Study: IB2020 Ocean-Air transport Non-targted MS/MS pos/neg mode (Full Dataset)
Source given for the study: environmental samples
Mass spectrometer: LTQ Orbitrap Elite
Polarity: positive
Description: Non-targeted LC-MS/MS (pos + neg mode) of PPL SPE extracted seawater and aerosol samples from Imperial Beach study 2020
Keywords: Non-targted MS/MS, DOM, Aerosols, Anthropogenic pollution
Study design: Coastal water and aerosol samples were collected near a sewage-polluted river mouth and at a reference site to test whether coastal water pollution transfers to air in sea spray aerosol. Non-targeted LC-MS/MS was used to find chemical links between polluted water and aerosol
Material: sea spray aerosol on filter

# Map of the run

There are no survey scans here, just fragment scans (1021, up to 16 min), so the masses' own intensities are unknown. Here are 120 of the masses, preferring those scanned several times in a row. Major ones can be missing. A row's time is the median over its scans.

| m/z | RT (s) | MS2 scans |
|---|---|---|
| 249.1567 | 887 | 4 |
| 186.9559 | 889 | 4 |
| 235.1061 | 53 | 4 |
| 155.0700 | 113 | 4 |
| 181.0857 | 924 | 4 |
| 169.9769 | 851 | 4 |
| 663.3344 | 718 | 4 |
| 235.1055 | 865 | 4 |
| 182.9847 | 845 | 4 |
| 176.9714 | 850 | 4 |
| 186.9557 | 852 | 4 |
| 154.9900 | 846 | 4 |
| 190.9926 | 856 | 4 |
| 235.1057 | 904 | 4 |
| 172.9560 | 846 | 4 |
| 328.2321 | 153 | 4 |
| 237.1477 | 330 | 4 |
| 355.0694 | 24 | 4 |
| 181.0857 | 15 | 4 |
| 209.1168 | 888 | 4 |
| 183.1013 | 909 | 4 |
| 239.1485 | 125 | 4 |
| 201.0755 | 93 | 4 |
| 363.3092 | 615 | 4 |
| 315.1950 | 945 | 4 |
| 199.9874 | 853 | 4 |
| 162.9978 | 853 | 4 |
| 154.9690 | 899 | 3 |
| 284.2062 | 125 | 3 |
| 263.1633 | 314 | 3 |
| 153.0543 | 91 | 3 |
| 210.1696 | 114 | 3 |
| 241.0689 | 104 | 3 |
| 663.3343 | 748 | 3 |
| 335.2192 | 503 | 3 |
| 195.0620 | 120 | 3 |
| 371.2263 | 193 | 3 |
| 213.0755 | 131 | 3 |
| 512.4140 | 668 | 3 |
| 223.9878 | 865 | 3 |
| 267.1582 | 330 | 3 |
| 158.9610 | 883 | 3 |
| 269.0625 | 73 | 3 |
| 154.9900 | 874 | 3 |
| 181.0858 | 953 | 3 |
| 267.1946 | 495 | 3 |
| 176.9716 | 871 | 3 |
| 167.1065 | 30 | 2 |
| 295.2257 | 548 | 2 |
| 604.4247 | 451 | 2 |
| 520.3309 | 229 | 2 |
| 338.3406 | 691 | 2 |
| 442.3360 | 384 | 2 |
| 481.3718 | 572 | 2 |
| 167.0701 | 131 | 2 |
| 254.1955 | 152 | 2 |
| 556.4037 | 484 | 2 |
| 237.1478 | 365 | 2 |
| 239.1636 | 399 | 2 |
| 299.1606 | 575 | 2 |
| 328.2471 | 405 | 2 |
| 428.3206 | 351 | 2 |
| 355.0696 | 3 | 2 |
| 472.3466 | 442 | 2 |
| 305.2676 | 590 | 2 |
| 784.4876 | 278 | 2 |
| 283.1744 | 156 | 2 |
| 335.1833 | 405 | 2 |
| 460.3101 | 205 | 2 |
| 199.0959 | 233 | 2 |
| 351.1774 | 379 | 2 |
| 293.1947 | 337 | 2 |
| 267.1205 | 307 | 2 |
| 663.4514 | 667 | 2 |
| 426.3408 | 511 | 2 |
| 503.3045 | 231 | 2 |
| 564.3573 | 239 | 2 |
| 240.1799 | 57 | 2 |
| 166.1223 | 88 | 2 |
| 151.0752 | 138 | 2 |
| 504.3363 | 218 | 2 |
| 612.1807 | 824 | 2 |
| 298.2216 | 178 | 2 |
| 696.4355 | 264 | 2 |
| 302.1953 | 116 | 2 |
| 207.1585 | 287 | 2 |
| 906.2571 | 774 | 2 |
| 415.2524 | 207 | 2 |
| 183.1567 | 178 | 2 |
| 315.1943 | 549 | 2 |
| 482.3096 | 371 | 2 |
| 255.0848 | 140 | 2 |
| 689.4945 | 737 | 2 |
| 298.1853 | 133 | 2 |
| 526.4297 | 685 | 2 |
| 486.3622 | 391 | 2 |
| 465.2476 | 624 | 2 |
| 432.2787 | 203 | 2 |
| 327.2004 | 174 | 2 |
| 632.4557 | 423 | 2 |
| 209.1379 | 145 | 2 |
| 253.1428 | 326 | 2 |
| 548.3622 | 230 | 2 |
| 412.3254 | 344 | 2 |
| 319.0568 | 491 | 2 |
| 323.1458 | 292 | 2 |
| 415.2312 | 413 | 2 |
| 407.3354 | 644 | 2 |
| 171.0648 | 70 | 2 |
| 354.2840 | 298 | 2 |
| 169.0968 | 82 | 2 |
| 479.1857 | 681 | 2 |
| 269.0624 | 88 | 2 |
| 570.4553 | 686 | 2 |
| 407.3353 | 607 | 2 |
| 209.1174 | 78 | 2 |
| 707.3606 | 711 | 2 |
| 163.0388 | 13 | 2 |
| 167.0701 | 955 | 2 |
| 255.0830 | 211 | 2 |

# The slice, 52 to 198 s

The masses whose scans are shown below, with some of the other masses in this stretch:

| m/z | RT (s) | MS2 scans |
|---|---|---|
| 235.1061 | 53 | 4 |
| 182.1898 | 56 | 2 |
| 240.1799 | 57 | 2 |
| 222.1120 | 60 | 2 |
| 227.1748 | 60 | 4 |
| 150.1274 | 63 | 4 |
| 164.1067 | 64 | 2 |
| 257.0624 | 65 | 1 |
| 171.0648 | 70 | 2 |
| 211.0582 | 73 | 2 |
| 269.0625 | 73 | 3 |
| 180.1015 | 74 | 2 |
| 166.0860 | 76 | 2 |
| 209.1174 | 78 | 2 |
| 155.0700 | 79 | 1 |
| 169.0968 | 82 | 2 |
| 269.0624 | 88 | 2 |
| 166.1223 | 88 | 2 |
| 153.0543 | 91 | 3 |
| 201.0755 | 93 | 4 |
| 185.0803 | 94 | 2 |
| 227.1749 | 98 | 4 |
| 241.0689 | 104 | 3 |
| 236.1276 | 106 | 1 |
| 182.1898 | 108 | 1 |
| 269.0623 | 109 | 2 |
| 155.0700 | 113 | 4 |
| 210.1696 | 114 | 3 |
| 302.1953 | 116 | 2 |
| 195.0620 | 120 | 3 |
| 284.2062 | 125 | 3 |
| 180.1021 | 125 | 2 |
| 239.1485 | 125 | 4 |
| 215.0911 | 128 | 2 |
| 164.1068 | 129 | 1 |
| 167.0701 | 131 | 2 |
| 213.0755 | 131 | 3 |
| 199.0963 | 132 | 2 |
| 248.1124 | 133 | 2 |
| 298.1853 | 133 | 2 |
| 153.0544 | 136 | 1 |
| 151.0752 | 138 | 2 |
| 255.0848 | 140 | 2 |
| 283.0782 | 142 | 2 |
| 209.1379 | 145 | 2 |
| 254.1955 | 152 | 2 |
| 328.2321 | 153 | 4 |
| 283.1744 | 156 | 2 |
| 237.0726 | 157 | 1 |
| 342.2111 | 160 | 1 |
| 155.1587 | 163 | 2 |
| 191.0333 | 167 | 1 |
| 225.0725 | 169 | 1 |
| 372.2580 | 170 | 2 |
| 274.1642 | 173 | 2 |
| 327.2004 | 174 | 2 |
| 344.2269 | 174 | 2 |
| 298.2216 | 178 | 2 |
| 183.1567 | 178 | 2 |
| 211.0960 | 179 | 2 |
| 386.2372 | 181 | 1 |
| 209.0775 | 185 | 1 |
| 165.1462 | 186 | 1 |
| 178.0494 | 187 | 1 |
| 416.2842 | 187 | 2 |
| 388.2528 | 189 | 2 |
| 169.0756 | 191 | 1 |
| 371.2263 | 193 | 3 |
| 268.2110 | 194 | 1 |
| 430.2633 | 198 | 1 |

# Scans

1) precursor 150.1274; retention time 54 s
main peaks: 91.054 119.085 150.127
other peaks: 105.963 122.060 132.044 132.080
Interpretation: Ion formula C10H16N+; adduct and structure open. (p = 1.00). Class: Benzene and substituted derivatives.
Fragment ions:
- 91.054 = C7H7+
- 119.085 = C9H11+
- 150.127 = C10H16N+ precursor

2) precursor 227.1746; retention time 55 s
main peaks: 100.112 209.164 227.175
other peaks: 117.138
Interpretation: Ion formula C12H23N2O2+; adduct and structure open. (p = 1.00).
Fragment ions:
- 100.112 = C6H14N+
- 209.164 = C12H21N2O+
- 227.175 = C12H23N2O2+ precursor

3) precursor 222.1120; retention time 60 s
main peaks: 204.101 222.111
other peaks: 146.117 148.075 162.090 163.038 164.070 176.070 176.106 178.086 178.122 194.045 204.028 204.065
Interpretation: Ion formula C12H16NO3+; adduct and structure open. (p = 1.00).
Fragment ions:
- 162.090 = C10H12NO+
- 176.070 = C10H10NO2+
- 176.106 = C11H14NO+
- 178.086 = C10H12NO2+
- 204.101 = C12H14NO2+
- 222.111 = C12H16NO3+ precursor

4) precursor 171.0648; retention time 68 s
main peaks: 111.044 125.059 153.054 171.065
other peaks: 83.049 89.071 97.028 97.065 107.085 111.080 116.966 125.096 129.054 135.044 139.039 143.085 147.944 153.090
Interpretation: Likely formula C8H10O4 ([M+H]+, ion C8H11O4+). (p = 0.84).
Fragment ions:
- 83.049 = C5H7O+
- 97.028 = C5H5O2+
- 97.065 = C6H9O+
- 111.044 = C6H7O2+
- 125.059 = C7H9O2+
- 129.054 = C6H9O3+
- 135.044 = C8H7O2+
- 139.039 = C7H7O3+
- 153.054 = C8H9O3+
- 171.065 = C8H11O4+ precursor

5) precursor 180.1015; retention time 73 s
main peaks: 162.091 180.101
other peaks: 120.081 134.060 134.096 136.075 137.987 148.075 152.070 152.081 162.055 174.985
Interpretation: Likely formula C10H13NO2 ([M+H]+, ion C10H14NO2+). (p = 0.92).
Candidates for C10H13NO2 [M+H]+, with the chance of each:
- fusaric acid, CCCCc1ccc(C(=O)O)nc1, p=0.10
- 3-(5-ethyl-2-pyridinyl)propanoic acid, CCc1ccc(CCC(=O)O)nc1, p=0.04
- not listed, p=0.86
Fragment ions:
- 134.096 = C9H12N+
- 136.075 = C8H10NO+
- 148.075 = C9H10NO+
- 162.091 = C10H12NO+
- 180.101 = C10H14NO2+ precursor

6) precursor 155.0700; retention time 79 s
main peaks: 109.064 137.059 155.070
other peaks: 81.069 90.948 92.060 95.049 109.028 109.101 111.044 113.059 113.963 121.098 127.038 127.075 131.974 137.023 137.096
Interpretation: Ion formula C8H11O3+; adduct and structure open. (p = 0.99).
Fragment ions:
- 81.069 = C6H9+
- 95.049 = C6H7O+
- 109.028 = C6H5O2+
- 109.064 = C7H9O+
- 111.044 = C6H7O2+
- 113.059 = C6H9O2+
- 127.038 = C6H7O3+
- 127.075 = C7H11O2+
- 137.059 = C8H9O2+
- 155.070 = C8H11O3+ precursor

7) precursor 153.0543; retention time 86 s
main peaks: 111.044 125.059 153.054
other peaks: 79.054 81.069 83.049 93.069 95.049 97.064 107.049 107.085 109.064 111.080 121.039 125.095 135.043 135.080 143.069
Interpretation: Ion formula C8H9O3+; adduct and structure open. (p = 1.00).
Fragment ions:
- 79.054 = C6H7+
- 81.069 = C6H9+
- 83.049 = C5H7O+
- 95.049 = C6H7O+
- 97.064 = C6H9O+
- 107.049 = C7H7O+
- 109.064 = C7H9O+
- 111.044 = C6H7O2+
- 125.059 = C7H9O2+
- 135.043 = C8H7O2+
- 153.054 = C8H9O3+ precursor

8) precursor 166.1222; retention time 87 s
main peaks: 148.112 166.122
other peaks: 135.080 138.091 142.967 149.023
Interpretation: Ion formula C10H16NO+; adduct and structure open. (p = 1.00). Class: Benzene and substituted derivatives.
Fragment ions:
- 138.091 = C8H12NO+
- 148.112 = C10H14N+
- 166.122 = C10H16NO+ precursor

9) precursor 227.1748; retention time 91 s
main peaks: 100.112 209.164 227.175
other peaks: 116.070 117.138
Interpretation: Ion formula C12H23N2O2+; adduct and structure open. (p = 1.00).
Fragment ions:
- 100.112 = C6H14N+
- 209.164 = C12H21N2O+
- 227.175 = C12H23N2O2+ precursor

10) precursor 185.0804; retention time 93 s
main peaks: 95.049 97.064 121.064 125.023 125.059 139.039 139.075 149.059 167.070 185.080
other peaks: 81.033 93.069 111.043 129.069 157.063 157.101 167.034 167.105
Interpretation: Likely formula C9H12O4 ([M+H]+, ion C9H13O4+). (p = 0.84).
Fragment ions:
- 81.033 = C5H5O+
- 93.069 = C7H9+
- 95.049 = C6H7O+
- 97.064 = C6H9O+
- 111.043 = C6H7O2+
- 121.064 = C8H9O+
- 125.023 = C6H5O3+
- 125.059 = C7H9O2+
- 139.039 = C7H7O3+
- 139.075 = C8H11O2+
- 149.059 = C9H9O2+
- 167.070 = C9H11O3+
- 185.080 = C9H13O4+ precursor

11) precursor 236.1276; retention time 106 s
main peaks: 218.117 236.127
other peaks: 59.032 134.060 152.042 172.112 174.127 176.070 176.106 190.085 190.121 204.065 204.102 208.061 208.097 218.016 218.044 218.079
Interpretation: Ion formula C13H18NO3+; adduct and structure open. (p = 1.00).
Fragment ions:
- 172.112 = C12H14N+
- 174.127 = C12H16N+
- 176.070 = C10H10NO2+
- 176.106 = C11H14NO+
- 190.085 = C11H12NO2+
- 190.121 = C12H16NO+
- 218.117 = C13H16NO2+
- 236.127 = C13H18NO3+ precursor

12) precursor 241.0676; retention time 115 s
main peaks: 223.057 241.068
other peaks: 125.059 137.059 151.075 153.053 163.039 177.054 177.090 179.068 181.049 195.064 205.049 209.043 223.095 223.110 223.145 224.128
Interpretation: Likely formula C9H14O6 ([M+Na]+, ion C9H14NaO6+). (p = 0.92).
Fragment ions:
- 125.059 = C7H9O2+
- 137.059 = C8H9O2+
- 153.053 = C8H9O3+
- 163.039 = C9H7O3+
- 179.068 = C8H12NaO3+
- 181.049 = C9H9O4+
- 223.057 = C9H12NaO5+
- 241.068 = C9H14NaO6+ precursor

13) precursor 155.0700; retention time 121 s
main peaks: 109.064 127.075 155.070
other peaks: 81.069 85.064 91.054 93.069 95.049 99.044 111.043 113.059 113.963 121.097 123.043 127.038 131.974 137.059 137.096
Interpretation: Ion formula C8H11O3+; adduct and structure open. (p = 0.99).
Fragment ions:
- 81.069 = C6H9+
- 85.064 = C5H9O+
- 95.049 = C6H7O+
- 109.064 = C7H9O+
- 113.059 = C6H9O2+
- 127.075 = C7H11O2+
- 137.059 = C8H9O2+
- 155.070 = C8H11O3+ precursor

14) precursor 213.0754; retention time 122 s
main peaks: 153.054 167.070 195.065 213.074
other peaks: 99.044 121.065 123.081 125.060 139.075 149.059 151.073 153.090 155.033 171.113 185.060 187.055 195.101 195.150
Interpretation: Likely formula C10H12O5 ([M+H]+, ion C10H13O5+). (p = 0.84).
Fragment ions:
- 99.044 = C5H7O2+
- 121.065 = C8H9O+
- 123.081 = C8H11O+
- 125.060 = C7H9O2+
- 139.075 = C8H11O2+
- 149.059 = C9H9O2+
- 153.054 = C8H9O3+
- 155.033 = C7H7O4+
- 167.070 = C9H11O3+
- 195.065 = C10H11O4+
- 213.074 = C10H13O5+ precursor

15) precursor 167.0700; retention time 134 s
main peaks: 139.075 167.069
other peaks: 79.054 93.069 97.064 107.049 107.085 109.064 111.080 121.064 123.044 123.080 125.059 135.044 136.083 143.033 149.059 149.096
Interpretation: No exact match. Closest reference: 3,4-dihydroxyphenylglycol, OCC(O)c1ccc(O)c(O)c1 ([M+H-H2O]+ 153.0546), shifted by +14.0157 (+CH2). Ion formula C9H11O3+. The link is tentative.
Fragment ions:
- 79.054 = C6H7+
- 93.069 = C7H9+
- 97.064 = C6H9O+
- 107.049 = C7H7O+
- 109.064 = C7H9O+
- 111.080 = C7H11O+
- 121.064 = C8H9O+
- 123.044 = C7H7O2+
- 125.059 = C7H9O2+
- 135.044 = C8H7O2+
- 139.075 = C8H11O2+
- 149.059 = C9H9O2+
- 167.069 = C9H11O3+ precursor

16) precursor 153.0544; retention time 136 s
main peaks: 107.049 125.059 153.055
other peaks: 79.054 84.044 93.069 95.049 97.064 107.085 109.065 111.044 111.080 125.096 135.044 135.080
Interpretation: Ion formula C8H9O3+; adduct and structure open. (p = 1.00).
Fragment ions:
- 95.049 = C6H7O+
- 97.064 = C6H9O+
- 107.049 = C7H7O+
- 109.065 = C7H9O+
- 111.044 = C6H7O2+
- 125.059 = C7H9O2+
- 135.044 = C8H7O2+
- 153.055 = C8H9O3+ precursor

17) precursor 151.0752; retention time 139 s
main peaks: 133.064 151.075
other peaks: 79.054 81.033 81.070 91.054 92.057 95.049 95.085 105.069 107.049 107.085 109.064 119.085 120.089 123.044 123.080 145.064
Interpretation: Ion formula C9H11O2+; adduct and structure open. (p = 1.00).
Fragment ions:
- 79.054 = C6H7+
- 81.070 = C6H9+
- 91.054 = C7H7+
- 95.049 = C6H7O+
- 95.085 = C7H11+
- 105.069 = C8H9+
- 107.085 = C8H11+
- 109.064 = C7H9O+
- 123.044 = C7H7O2+
- 123.080 = C8H11O+
- 133.064 = C9H9O+
- 151.075 = C9H11O2+ precursor

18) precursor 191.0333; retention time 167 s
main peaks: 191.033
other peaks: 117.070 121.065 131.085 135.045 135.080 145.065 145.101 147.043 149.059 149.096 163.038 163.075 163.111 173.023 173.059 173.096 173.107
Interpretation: Likely formula C10H6O4 ([M+H]+, ion C10H7O4+).

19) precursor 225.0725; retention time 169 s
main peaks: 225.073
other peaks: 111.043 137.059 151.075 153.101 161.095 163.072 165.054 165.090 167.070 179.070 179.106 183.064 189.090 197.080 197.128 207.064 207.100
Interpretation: Likely formula C9H14O5 ([M+Na]+, ion C9H14NaO5+).

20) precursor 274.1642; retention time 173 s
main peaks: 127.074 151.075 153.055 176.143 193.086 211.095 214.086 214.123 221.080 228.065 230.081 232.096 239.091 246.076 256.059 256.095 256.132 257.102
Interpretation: By mass alone: 127.074 C7H11O2+. Formula: undetermined. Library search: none.

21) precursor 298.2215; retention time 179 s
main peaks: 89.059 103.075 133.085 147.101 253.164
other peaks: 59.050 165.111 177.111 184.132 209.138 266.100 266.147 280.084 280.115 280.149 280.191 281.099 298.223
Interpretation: Likely formula C13H28O6 ([M+NH4]+, ion C13H32NO6+). (p = 0.89). Class: Organooxygen compounds.
Fragment ions:
- 59.050 = C3H7O+
- 89.059 = C4H9O2+
- 103.075 = C5H11O2+
- 133.085 = C6H13O3+
- 147.101 = C7H15O3+
- 165.111 = C7H17O4+
- 209.138 = C9H21O5+
- 253.164 = C11H25O6+
- 298.223 = C13H32NO6+ precursor

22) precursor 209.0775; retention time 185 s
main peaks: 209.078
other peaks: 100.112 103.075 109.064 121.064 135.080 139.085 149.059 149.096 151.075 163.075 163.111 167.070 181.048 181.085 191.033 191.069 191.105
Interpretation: Tentative composition C9H14NaO4+. This spectrum alone may not be enough to confirm it.

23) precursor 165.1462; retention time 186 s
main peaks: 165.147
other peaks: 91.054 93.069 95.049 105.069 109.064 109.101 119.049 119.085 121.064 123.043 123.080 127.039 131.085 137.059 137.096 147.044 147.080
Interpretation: Tentative composition C11H18N+. What was isolated is the M+1 isotope of that ion.

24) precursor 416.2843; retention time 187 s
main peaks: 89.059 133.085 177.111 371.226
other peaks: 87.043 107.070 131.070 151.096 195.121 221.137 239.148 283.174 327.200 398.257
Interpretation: Likely formula C18H38O9 ([M+NH4]+, ion C18H42NO9+). (p = 0.83).
Candidates for C18H38O9 [M+NH4]+, with the chance of each:
- 3,6,9,12,15,18,21,24-octaoxahexacosan-1-ol, CCOCCOCCOCCOCCOCCOCCOCCOCCO, p=0.41
- not listed, p=0.59
Fragment ions:
- 89.059 = C4H9O2+
- 107.070 = C4H11O3+
- 133.085 = C6H13O3+
- 177.111 = C8H17O4+
- 283.174 = C12H27O7+
- 327.200 = C14H31O8+
- 371.226 = C16H35O9+

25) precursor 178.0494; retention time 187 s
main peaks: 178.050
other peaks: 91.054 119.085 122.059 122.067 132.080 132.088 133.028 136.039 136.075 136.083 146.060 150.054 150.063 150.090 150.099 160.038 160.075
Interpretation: Tentative composition C9H8NO3+. This spectrum alone may not be enough to confirm it.

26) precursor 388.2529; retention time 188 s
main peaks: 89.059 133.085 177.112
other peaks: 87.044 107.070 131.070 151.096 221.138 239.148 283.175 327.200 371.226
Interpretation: Likely Octaethylene glycol, OCCOCCOCCOCCOCCOCCOCCOCCO (C16H34O9, [M+NH4]+). (p = 0.89). Class: Organooxygen compounds.
Candidates for C16H34O9 [M+NH4]+, with the chance of each:
- Octaethylene glycol, OCCOCCOCCOCCOCCOCCOCCOCCO, p=0.89
- not listed, p=0.11
Fragment ions:
- 89.059 = C4H9O2+ (piece *CCOCCO)
- 107.070 = C4H11O3+ (piece *OCCOCCO)
- 133.085 = C6H13O3+ (piece *CCOCCOCCO)
- 177.112 = C8H17O4+ (piece *CCOCCOCCOCCO)
- 327.200 = C14H31O8+ (piece *OCCOCCOCCOCCOCCOCCOCCO)
- 371.226 = C16H35O9+

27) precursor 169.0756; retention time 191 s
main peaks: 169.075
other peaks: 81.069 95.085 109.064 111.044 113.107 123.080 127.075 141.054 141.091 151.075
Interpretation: By mass alone: 95.085 C7H11+, 81.069 C6H9+. Formula: undetermined. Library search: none.

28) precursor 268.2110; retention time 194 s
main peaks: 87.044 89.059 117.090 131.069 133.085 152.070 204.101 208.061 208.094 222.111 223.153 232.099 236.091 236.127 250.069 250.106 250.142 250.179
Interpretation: Tentative composition C12H30NO5+. This scan alone may not settle the call.

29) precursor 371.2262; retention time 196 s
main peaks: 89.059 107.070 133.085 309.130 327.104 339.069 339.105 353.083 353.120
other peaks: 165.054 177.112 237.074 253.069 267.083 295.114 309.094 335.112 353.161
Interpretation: Comes out with scan 26, and together they fit one molecule, C16H34O9, as [M+NH4]+ there and [M+H]+ here. The ion is then C16H35O9+.

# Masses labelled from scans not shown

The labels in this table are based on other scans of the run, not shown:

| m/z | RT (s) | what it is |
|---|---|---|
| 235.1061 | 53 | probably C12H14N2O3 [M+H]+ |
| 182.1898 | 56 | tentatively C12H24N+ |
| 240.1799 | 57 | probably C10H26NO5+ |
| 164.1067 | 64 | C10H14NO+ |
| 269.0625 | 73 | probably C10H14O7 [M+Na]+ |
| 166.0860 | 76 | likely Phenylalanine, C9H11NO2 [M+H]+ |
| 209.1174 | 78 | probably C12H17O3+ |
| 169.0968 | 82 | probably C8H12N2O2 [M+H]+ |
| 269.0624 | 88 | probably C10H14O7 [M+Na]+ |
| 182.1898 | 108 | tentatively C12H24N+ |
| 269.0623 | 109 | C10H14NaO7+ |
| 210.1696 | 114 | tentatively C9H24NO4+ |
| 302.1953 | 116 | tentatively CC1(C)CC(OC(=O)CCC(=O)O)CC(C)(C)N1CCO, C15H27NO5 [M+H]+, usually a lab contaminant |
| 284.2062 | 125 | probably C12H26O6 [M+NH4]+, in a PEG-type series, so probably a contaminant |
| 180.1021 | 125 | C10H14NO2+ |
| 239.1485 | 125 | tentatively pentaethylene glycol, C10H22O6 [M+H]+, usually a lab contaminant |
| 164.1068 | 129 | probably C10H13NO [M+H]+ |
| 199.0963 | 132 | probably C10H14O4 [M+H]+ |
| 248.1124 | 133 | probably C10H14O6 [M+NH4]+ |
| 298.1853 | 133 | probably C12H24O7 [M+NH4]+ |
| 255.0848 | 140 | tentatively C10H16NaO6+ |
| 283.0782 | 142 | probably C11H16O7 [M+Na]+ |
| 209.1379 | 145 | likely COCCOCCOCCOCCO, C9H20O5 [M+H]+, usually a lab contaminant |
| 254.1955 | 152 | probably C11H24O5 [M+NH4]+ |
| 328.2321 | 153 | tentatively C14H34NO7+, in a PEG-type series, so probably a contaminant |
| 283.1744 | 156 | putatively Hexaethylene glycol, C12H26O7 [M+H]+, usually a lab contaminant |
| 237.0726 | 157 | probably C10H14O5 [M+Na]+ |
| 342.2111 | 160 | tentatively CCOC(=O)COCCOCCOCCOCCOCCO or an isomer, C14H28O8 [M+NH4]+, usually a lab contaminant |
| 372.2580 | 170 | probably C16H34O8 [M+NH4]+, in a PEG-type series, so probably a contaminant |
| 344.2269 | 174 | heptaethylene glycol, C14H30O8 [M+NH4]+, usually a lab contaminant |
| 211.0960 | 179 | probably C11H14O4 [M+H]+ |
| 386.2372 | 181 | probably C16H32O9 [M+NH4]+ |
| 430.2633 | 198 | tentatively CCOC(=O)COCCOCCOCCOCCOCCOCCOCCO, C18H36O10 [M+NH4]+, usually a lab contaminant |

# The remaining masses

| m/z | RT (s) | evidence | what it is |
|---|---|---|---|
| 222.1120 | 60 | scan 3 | C12H16NO3+ |
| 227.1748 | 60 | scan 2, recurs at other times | C12H23N2O2+ (perhaps background, or a peak's tail) |
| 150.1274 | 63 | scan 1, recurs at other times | C10H16N+ (perhaps background, or a peak's tail) |
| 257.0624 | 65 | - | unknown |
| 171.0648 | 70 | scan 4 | probably C8H10O4 [M+H]+ |
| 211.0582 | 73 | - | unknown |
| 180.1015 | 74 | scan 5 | probably C10H13NO2 [M+H]+ |
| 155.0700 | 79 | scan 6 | C8H11O3+ |
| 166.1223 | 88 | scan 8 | C10H16NO+ |
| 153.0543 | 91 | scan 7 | C8H9O3+ |
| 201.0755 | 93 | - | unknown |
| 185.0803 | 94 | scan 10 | probably C9H12O4 [M+H]+ |
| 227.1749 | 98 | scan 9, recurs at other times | C12H23N2O2+ (perhaps background, or a peak's tail) |
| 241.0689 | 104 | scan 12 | probably C9H14O6 [M+Na]+ |
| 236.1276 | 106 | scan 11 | C13H18NO3+ |
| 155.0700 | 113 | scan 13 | C8H11O3+ |
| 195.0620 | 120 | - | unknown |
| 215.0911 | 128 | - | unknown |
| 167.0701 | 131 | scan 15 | C9H11O3+ |
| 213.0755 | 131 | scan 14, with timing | probably [M+H-H2O]+ of the molecule that gives 248.1124 (C10H14O6) |
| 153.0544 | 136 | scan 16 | C8H9O3+ |
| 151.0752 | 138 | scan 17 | C9H11O2+ |
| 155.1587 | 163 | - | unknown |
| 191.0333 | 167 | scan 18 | probably C10H6O4 [M+H]+ |
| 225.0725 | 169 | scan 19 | probably C9H14O5 [M+Na]+ |
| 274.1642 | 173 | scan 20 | unknown |
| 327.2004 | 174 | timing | probably [M+H]+ of the molecule that gives 344.2269 (heptaethylene glycol), usually a lab contaminant |
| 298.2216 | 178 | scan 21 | probably C13H28O6 [M+NH4]+ |
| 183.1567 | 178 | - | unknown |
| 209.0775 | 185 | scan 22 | tentatively C9H14NaO4+ |
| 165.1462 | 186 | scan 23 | perhaps an isotope peak of C11H18N+ |
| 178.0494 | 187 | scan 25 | tentatively C9H8NO3+ |
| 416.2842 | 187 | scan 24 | probably C18H38O9 [M+NH4]+, in a PEG-type series, so probably a contaminant |
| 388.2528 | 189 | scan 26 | likely Octaethylene glycol, C16H34O9 [M+NH4]+, usually a lab contaminant |
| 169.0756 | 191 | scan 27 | unknown |
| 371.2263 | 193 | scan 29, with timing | probably [M+H]+ of the molecule that gives 388.2528 (likely Octaethylene glycol), usually a lab contaminant |
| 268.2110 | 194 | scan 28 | tentatively C12H30NO5+ |

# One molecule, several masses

- At 133 s, 2 masses probably come from one molecule, C10H14O6: 248.1124 [M+NH4]+ and 213.0755 [M+H-H2O]+.
- At 174 s, 2 masses probably come from one molecule, heptaethylene glycol (C14H30O8), usually a lab contaminant: 344.2269 [M+NH4]+ and 327.2004 [M+H]+.
- At 189 s, 2 masses probably come from one molecule, likely Octaethylene glycol (C16H34O9), usually a lab contaminant: 388.2528 [M+NH4]+ and 371.2263 [M+H]+.